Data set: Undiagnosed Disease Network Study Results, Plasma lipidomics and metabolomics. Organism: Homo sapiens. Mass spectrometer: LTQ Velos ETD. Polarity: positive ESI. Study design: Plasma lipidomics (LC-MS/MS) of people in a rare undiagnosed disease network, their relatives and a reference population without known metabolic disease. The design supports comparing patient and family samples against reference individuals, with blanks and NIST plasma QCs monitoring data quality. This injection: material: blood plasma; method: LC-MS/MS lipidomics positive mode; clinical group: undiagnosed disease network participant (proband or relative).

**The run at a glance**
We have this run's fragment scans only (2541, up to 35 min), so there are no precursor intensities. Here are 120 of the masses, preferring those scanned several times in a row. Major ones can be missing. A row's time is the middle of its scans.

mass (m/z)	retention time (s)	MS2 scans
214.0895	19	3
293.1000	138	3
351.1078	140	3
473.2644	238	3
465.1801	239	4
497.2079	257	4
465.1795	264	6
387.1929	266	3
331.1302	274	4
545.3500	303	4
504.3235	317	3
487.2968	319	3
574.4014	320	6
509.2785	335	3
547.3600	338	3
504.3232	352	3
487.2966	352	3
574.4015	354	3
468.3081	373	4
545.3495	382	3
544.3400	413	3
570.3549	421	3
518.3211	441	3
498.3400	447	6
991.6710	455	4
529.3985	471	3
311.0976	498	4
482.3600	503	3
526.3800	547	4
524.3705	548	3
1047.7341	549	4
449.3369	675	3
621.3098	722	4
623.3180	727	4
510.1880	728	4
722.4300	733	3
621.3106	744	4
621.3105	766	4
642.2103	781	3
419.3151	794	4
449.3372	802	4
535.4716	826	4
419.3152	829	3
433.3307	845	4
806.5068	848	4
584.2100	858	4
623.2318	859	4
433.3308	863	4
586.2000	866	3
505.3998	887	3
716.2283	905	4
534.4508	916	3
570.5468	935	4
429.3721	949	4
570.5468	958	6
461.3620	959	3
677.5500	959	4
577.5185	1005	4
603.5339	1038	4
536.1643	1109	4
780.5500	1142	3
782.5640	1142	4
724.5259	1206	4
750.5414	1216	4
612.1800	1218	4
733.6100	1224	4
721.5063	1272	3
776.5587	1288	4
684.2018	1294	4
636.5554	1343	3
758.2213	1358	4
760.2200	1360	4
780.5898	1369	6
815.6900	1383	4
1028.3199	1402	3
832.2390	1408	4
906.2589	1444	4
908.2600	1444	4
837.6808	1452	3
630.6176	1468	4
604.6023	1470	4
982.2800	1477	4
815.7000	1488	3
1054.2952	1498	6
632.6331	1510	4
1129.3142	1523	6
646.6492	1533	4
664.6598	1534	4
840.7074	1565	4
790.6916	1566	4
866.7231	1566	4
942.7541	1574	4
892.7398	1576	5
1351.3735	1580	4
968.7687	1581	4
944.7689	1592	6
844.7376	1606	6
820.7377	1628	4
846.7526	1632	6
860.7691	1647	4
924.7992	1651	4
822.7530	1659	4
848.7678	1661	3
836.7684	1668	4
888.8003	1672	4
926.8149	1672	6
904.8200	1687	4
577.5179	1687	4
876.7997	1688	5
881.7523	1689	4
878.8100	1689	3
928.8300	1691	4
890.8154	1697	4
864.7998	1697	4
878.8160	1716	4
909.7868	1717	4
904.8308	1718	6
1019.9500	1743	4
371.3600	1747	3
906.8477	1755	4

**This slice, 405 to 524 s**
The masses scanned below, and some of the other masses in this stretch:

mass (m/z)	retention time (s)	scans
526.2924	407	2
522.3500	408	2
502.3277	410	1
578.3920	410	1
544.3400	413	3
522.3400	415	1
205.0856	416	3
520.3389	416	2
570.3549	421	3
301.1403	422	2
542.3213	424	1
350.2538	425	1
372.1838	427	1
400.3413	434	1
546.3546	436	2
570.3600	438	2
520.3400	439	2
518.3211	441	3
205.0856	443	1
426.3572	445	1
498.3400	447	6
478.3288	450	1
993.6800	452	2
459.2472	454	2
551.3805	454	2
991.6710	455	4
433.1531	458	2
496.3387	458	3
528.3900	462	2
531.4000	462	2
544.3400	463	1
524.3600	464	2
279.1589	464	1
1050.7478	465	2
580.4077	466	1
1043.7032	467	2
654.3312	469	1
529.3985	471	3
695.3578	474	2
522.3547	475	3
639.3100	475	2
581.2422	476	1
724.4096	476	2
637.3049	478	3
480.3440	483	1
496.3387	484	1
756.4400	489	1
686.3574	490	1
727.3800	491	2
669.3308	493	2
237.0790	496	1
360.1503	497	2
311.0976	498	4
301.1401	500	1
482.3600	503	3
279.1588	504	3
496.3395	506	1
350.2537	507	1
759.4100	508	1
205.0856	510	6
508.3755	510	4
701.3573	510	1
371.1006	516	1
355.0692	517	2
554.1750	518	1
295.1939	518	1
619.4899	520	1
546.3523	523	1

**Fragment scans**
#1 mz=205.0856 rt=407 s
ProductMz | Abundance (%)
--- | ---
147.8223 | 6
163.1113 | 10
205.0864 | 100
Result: Ion formula probably C12H13O3+. A better scan would help confirm this.

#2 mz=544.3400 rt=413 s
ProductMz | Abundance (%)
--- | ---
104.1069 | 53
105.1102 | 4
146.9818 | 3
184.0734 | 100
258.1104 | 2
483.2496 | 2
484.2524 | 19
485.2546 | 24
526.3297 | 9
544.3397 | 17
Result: Probably LPC 20:4, C28H50NO7P, as [M+H]+.
Peaks:
544.3397 = C28H51NO7P+ (precursor)
526.3297 = C28H49NO6P+
184.0734 = C5H15NO4P+
104.1069 = C5H14NO+

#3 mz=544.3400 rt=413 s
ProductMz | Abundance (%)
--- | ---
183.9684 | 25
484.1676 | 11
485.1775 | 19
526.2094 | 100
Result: Composition C28H51NO7P+; not identified further. A better scan would help confirm this. Much of the strong signal is not assigned to this ion.

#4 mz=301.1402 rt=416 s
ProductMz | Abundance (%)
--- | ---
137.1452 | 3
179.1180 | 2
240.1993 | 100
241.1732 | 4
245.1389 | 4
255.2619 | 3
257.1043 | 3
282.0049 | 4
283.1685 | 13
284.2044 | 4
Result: Ion formula probably C16H22NaO4+. A better scan would help confirm this. Much of the strong signal is not assigned to this ion.

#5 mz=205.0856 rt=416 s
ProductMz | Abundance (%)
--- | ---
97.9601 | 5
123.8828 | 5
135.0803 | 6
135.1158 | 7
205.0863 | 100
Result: Ion formula probably C12H13O3+.

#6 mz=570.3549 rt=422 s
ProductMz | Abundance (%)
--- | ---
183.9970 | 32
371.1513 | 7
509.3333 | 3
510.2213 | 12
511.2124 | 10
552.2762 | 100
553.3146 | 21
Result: Composition C30H53NO7P+; not identified further. A better scan would help confirm this. Much of the strong signal is not assigned to this ion.

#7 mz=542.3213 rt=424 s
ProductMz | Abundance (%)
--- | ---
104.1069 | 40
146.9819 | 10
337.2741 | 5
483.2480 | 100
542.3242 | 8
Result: Ion C26H50NNaO7P+, likely [M+Na]+ of C26H50NO7P; structure open. Likely class: Glycerophospholipids.
Peaks:
542.3242 = C26H50NNaO7P+ (precursor)
483.2480 = C23H41NaO7P+
337.2741 = C21H37O3+
146.9819 = C2H5NaO4P+
104.1069 = C5H14NO+

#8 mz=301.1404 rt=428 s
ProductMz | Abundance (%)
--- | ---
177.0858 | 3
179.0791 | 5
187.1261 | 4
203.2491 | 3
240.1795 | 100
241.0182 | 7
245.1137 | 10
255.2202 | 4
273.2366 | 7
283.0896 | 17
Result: Composition C16H22NaO4+; not identified further. Another ion of the same compound would help confirm this. Much of the strong signal is not assigned to this ion.

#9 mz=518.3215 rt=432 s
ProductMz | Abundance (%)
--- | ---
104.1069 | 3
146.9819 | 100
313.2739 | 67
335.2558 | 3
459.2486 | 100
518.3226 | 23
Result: Tentatively the lipid LPC 16:0 (C24H50NO7P, [M+Na]+).
Peaks:
518.3226 = C24H50NNaO7P+ (precursor)
459.2486 = C21H41NaO7P+
313.2739 = C19H37O3+
146.9819 = C2H5NaO4P+

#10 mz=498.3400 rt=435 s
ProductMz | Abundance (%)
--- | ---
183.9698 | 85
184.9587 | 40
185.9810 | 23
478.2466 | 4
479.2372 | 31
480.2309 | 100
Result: Ion formula probably C27H48NO7+. A better scan would help confirm this. Much of the strong signal is not assigned to this ion.

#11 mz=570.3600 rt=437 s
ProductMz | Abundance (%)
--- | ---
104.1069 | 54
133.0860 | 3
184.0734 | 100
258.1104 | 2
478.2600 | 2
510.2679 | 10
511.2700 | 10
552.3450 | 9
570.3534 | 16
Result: Low-mass fragments fit 104.1069 C5H14NO+. Possible markers: 104.1069 (choline). Ranked ion formulas (unconfirmed): C28H53NNaO9+, score 0.21.

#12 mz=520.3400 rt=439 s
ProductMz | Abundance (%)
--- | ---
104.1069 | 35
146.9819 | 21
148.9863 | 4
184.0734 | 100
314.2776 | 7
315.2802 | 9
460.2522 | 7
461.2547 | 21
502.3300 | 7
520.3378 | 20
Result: Tentatively the lipid LPC 18:2 (C26H50NO7P, [M+H]+).
Peaks:
520.3378 = C26H51NO7P+ (precursor)
502.3300 = C26H49NO6P+
184.0734 = C5H15NO4P+
104.1069 = C5H14NO+

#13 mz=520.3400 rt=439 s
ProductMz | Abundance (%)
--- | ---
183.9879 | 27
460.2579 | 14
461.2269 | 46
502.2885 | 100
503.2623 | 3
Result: Composition C26H51NO7P+; not identified further. A better scan would help confirm this. Much of the strong signal is not assigned to this ion.

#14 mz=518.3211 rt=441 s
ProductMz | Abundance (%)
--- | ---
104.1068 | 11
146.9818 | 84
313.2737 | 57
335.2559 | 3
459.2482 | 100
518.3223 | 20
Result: Tentatively the lipid LPC 16:0 (C24H50NO7P, [M+Na]+).
Peaks:
518.3223 = C24H50NNaO7P+ (precursor)
459.2482 = C21H41NaO7P+
313.2737 = C19H37O3+
146.9818 = C2H5NaO4P+
104.1068 = C5H14NO+

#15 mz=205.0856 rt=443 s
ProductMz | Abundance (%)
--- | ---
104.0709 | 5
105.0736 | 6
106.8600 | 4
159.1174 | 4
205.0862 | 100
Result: Ion formula probably C12H13O3+. A better scan would help confirm this.

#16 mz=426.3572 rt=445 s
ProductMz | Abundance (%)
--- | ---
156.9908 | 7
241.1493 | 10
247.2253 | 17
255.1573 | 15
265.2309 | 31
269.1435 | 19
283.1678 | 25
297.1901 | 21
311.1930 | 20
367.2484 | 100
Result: Ion formula probably C25H48NO4+. A better scan would help confirm this. Much of the strong signal is not assigned to this ion.

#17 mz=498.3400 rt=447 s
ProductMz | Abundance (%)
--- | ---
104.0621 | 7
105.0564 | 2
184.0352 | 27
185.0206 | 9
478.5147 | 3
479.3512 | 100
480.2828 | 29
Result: Ion formula probably C27H48NO7+. A better scan would help confirm this. Much of the strong signal is not assigned to this ion.

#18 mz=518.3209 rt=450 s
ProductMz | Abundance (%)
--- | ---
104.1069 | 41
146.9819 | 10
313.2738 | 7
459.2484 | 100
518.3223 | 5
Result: Probably LPC 16:0, C24H50NO7P, as [M+Na]+.
Peaks:
518.3223 = C24H50NNaO7P+ (precursor)
459.2484 = C21H41NaO7P+
313.2738 = C19H37O3+
146.9819 = C2H5NaO4P+
104.1069 = C5H14NO+

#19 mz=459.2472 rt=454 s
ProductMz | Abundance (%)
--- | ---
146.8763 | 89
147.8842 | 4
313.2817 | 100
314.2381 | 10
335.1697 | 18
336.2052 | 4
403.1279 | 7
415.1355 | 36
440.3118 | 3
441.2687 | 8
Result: Ion formula probably C21H41NaO7P+. A better scan would help confirm this. Much of the strong signal is not assigned to this ion.

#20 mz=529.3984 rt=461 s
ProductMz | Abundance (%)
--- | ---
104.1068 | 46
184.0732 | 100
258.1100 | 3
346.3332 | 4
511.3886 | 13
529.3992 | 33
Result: Mass differences fit H2O to 511.3886. Ranked ion formulas (unconfirmed): C32H53N2O4+, score 0.77; C25H58N2O7P+, score 0.21. The first would be C32H52N2O4 as [M+H]+. If C32H53N2O4+: fragment formulas: 511.3886 C32H51N2O3+, 104.1068 C5H14NO+.

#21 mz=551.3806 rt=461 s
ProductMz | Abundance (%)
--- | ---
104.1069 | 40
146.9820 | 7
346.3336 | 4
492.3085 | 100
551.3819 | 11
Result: Mass differences fit C3H9N to 492.3085. Low-mass fragments fit 104.1069 C5H14NO+. Possible markers: 104.1069 (choline).

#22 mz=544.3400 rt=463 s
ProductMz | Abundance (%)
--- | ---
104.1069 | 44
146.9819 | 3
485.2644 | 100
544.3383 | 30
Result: Probably LPC 20:4, C28H50NO7P, as [M+H]+.
Peaks:
544.3383 = C28H51NO7P+ (precursor)
485.2644 = C25H42O7P+
104.1069 = C5H14NO+

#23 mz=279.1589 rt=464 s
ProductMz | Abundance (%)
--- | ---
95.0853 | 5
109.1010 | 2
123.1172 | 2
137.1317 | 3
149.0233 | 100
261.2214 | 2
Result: [M+H]+ of C16H22O4; a weak lead is Dibutyl phthalate, CCCCOC(=O)c1ccccc1C(=O)OCCCC or something close to it. Likely class: Benzene and substituted derivatives.
Peaks:
149.0233 = C8H5O3+
95.0853 = C7H11+

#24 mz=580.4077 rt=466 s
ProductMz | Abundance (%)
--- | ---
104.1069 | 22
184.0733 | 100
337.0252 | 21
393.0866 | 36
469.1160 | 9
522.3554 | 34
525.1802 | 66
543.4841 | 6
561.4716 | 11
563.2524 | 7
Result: Ion formula probably C28H59N3O7P+. A better scan would help confirm this.
Peaks:
522.3554 = C26H53NO7P+
184.0733 = C5H15NO4P+
104.1069 = C5H14NO+

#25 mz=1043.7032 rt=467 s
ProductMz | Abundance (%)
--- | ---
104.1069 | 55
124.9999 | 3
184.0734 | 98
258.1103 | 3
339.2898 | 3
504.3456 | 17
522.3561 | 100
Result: Composition C52H105N2O14P2+; not identified further. Likely class: Glycerophospholipids.
Peaks:
184.0734 = C5H15NO4P+
104.1069 = C5H14NO+

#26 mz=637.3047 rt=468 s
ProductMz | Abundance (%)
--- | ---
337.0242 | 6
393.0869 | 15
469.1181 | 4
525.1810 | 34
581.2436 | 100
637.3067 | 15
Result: Ion formula probably C33H51O8P2+. Another ion of the same compound would help confirm this.
Peaks:
637.3067 = C33H51O8P2+ (precursor)
581.2436 = C29H43O8P2+
525.1810 = C25H35O8P2+
393.0869 = C15H23O8P2+
337.0242 = C11H15O8P2+

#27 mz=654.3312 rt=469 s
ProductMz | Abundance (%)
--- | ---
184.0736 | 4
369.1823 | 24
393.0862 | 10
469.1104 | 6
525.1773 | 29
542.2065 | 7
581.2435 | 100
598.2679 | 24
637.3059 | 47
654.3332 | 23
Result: Ion formula probably C33H54NO8P2+.
Peaks:
654.3332 = C33H54NO8P2+ (precursor)
637.3059 = C33H51O8P2+
598.2679 = C29H46NO8P2+
581.2435 = C29H43O8P2+
542.2065 = C25H38NO8P2+
393.0862 = C15H23O8P2+
369.1823 = C19H30O5P+
184.0736 = C5H15NO4P+

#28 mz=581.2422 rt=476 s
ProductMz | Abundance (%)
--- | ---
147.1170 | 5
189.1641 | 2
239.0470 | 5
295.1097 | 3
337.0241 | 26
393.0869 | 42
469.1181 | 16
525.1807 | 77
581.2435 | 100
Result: Mass differences fit C4H8 to 525.1807. Low-mass fragments fit 147.1170 C11H15+. Ranked ion formulas (unconfirmed): C29H43O8P2+, score 0.20.

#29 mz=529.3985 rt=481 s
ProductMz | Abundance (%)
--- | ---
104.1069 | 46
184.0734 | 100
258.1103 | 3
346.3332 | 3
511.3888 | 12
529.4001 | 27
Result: Mass differences fit H2O to 511.3888. Ranked ion formulas (unconfirmed): C32H53N2O4+, score 0.80; C25H58N2O7P+, score 0.18. The first would be C32H52N2O4 as [M+H]+. If C32H53N2O4+: peaks explained: 511.3888 C32H51N2O3+, 104.1069 C5H14NO+.

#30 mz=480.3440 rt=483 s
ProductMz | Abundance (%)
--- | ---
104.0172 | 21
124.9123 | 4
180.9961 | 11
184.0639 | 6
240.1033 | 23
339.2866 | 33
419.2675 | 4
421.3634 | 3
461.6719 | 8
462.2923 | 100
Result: Ion formula probably C24H51NO6P+. A better scan would help confirm this. Much of the strong signal is not assigned to this ion.

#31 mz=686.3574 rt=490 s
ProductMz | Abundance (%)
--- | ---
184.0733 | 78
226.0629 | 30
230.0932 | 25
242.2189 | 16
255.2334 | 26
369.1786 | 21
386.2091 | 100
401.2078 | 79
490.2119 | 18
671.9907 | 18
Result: Ranked ion formulas (unconfirmed): C43H48N3O5+, score 0.09.

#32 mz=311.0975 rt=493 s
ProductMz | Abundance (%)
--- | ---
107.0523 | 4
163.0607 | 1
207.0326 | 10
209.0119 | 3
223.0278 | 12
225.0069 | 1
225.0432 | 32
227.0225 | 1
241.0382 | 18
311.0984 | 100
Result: Reads as siloxane background ion.

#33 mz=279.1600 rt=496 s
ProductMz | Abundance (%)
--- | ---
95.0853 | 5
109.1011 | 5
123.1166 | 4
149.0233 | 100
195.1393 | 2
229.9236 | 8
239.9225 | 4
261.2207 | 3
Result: [M+H]+ of C16H22O4; a weak lead is Dibutyl phthalate, CCCCOC(=O)c1ccccc1C(=O)OCCCC or something close to it. Likely class: Benzene and substituted derivatives.
Peaks:
149.0233 = C8H5O3+
109.1011 = C8H13+
95.0853 = C7H11+

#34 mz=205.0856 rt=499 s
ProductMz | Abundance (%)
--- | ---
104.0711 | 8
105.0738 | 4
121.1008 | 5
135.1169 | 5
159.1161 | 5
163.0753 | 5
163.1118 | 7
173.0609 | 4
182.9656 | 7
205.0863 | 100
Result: Ion formula probably C12H13O3+. A better scan would help confirm this.

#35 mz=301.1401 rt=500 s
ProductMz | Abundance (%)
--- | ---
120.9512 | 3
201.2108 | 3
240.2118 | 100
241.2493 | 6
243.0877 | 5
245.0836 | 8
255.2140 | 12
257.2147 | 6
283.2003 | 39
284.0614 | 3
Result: Composition C16H22NaO4+; not identified further. Another ion of the same compound would help confirm this. Much of the strong signal is not assigned to this ion.

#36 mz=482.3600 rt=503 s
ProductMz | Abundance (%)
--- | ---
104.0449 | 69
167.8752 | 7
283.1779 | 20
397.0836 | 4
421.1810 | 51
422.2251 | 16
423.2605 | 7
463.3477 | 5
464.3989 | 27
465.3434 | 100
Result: Composition C24H53NO6P+; not identified further. A better scan would help confirm this. Much of the strong signal is not assigned to this ion.

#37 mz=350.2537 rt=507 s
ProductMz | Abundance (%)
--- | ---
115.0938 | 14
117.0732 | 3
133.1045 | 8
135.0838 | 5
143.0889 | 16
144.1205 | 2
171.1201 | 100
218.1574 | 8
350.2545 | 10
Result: Ranked ion formulas (unconfirmed): C18H40NOS2+, score 0.17.

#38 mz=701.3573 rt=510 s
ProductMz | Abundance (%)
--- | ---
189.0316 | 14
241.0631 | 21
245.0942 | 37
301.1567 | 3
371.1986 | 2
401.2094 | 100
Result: Ion formula probably C35H59O10P2+.
Peaks:
401.2094 = C20H34O6P+
245.0942 = C11H18O4P+
241.0631 = C11H14O4P+
189.0316 = C7H10O4P+

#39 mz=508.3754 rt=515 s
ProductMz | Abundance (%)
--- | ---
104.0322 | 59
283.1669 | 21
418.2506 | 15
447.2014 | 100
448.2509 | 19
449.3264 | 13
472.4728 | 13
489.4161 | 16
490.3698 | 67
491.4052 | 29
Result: Ion formula probably C26H55NO6P+. Much of the strong signal is not assigned to this ion.

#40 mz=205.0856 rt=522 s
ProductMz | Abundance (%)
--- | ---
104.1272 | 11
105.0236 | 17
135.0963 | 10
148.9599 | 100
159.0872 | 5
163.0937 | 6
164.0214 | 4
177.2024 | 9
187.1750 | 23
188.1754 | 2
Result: Ion formula probably C12H13O3+. A better scan would help confirm this. Much of the strong signal is not assigned to this ion.

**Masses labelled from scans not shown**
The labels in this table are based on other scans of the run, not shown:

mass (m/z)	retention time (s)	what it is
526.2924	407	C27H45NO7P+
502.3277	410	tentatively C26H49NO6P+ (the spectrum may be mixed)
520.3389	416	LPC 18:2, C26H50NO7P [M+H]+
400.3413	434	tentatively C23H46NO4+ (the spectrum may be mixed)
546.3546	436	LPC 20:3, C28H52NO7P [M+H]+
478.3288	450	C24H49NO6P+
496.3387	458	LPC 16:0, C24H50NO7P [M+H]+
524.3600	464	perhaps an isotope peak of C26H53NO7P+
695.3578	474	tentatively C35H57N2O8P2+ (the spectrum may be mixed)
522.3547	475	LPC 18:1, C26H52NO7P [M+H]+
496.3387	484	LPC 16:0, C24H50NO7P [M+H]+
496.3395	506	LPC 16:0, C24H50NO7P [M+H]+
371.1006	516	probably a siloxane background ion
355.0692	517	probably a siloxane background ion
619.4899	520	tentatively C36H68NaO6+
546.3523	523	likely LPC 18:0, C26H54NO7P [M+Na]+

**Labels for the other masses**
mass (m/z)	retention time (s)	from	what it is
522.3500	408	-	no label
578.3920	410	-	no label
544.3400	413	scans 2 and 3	likely LPC 20:4, C28H50NO7P [M+H]+
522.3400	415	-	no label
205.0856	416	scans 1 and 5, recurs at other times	tentatively C12H13O3+ (perhaps background, or a peak's tail)
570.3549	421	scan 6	probably C30H53NO7P+ (the spectrum may be mixed)
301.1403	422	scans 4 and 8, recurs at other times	tentatively C16H22NaO4+ (the spectrum may be mixed) (perhaps background, or a peak's tail)
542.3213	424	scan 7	probably C26H50NO7P [M+Na]+
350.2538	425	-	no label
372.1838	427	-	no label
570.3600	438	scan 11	no label
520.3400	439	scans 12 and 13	tentatively LPC 18:2, C26H50NO7P [M+H]+
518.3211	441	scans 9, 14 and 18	likely LPC 16:0, C24H50NO7P [M+Na]+
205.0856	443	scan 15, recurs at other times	tentatively C12H13O3+ (perhaps background, or a peak's tail)
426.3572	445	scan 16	tentatively C25H48NO4+ (the spectrum may be mixed)
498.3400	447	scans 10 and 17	tentatively C27H48NO7+ (the spectrum may be mixed)
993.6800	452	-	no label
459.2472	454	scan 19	tentatively C21H41NaO7P+ (the spectrum may be mixed)
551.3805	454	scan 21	no label
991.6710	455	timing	probably [2M+H]+ of the molecule that gives 496.3387 (LPC 16:0)
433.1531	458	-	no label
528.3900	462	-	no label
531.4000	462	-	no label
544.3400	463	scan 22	likely LPC 20:4, C28H50NO7P [M+H]+
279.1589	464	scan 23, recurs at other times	tentatively Dibutyl phthalate or an isomer, C16H22O4 [M+H]+, usually a lab contaminant (perhaps background, or a peak's tail)
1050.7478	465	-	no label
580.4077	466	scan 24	tentatively C28H59N3O7P+
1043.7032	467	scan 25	C52H105N2O14P2+
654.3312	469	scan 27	tentatively C33H54NO8P2+
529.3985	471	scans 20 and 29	no label
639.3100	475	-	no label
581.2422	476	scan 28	no label
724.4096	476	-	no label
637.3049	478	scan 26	tentatively C33H51O8P2+
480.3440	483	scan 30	tentatively C24H51NO6P+ (the spectrum may be mixed)
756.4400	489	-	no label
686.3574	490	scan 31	no label
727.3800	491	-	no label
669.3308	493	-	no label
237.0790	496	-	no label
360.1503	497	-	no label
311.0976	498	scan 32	probably a siloxane background ion
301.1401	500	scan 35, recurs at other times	probably C16H22NaO4+ (the spectrum may be mixed) (perhaps background, or a peak's tail)
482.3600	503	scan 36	probably C24H53NO6P+ (the spectrum may be mixed)
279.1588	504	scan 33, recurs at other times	tentatively Dibutyl phthalate or an isomer, C16H22O4 [M+H]+, usually a lab contaminant (perhaps background, or a peak's tail)
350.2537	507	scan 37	no label
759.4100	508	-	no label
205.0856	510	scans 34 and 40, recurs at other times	tentatively C12H13O3+ (perhaps background, or a peak's tail)
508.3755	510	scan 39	tentatively C26H55NO6P+ (the spectrum may be mixed)
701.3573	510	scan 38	tentatively C35H59O10P2+
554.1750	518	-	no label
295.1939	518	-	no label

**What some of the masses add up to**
- At 458 s, 2 masses probably come from one molecule, LPC 16:0 (C24H50NO7P): 496.3387 [M+H]+ and 991.6710 [2M+H]+.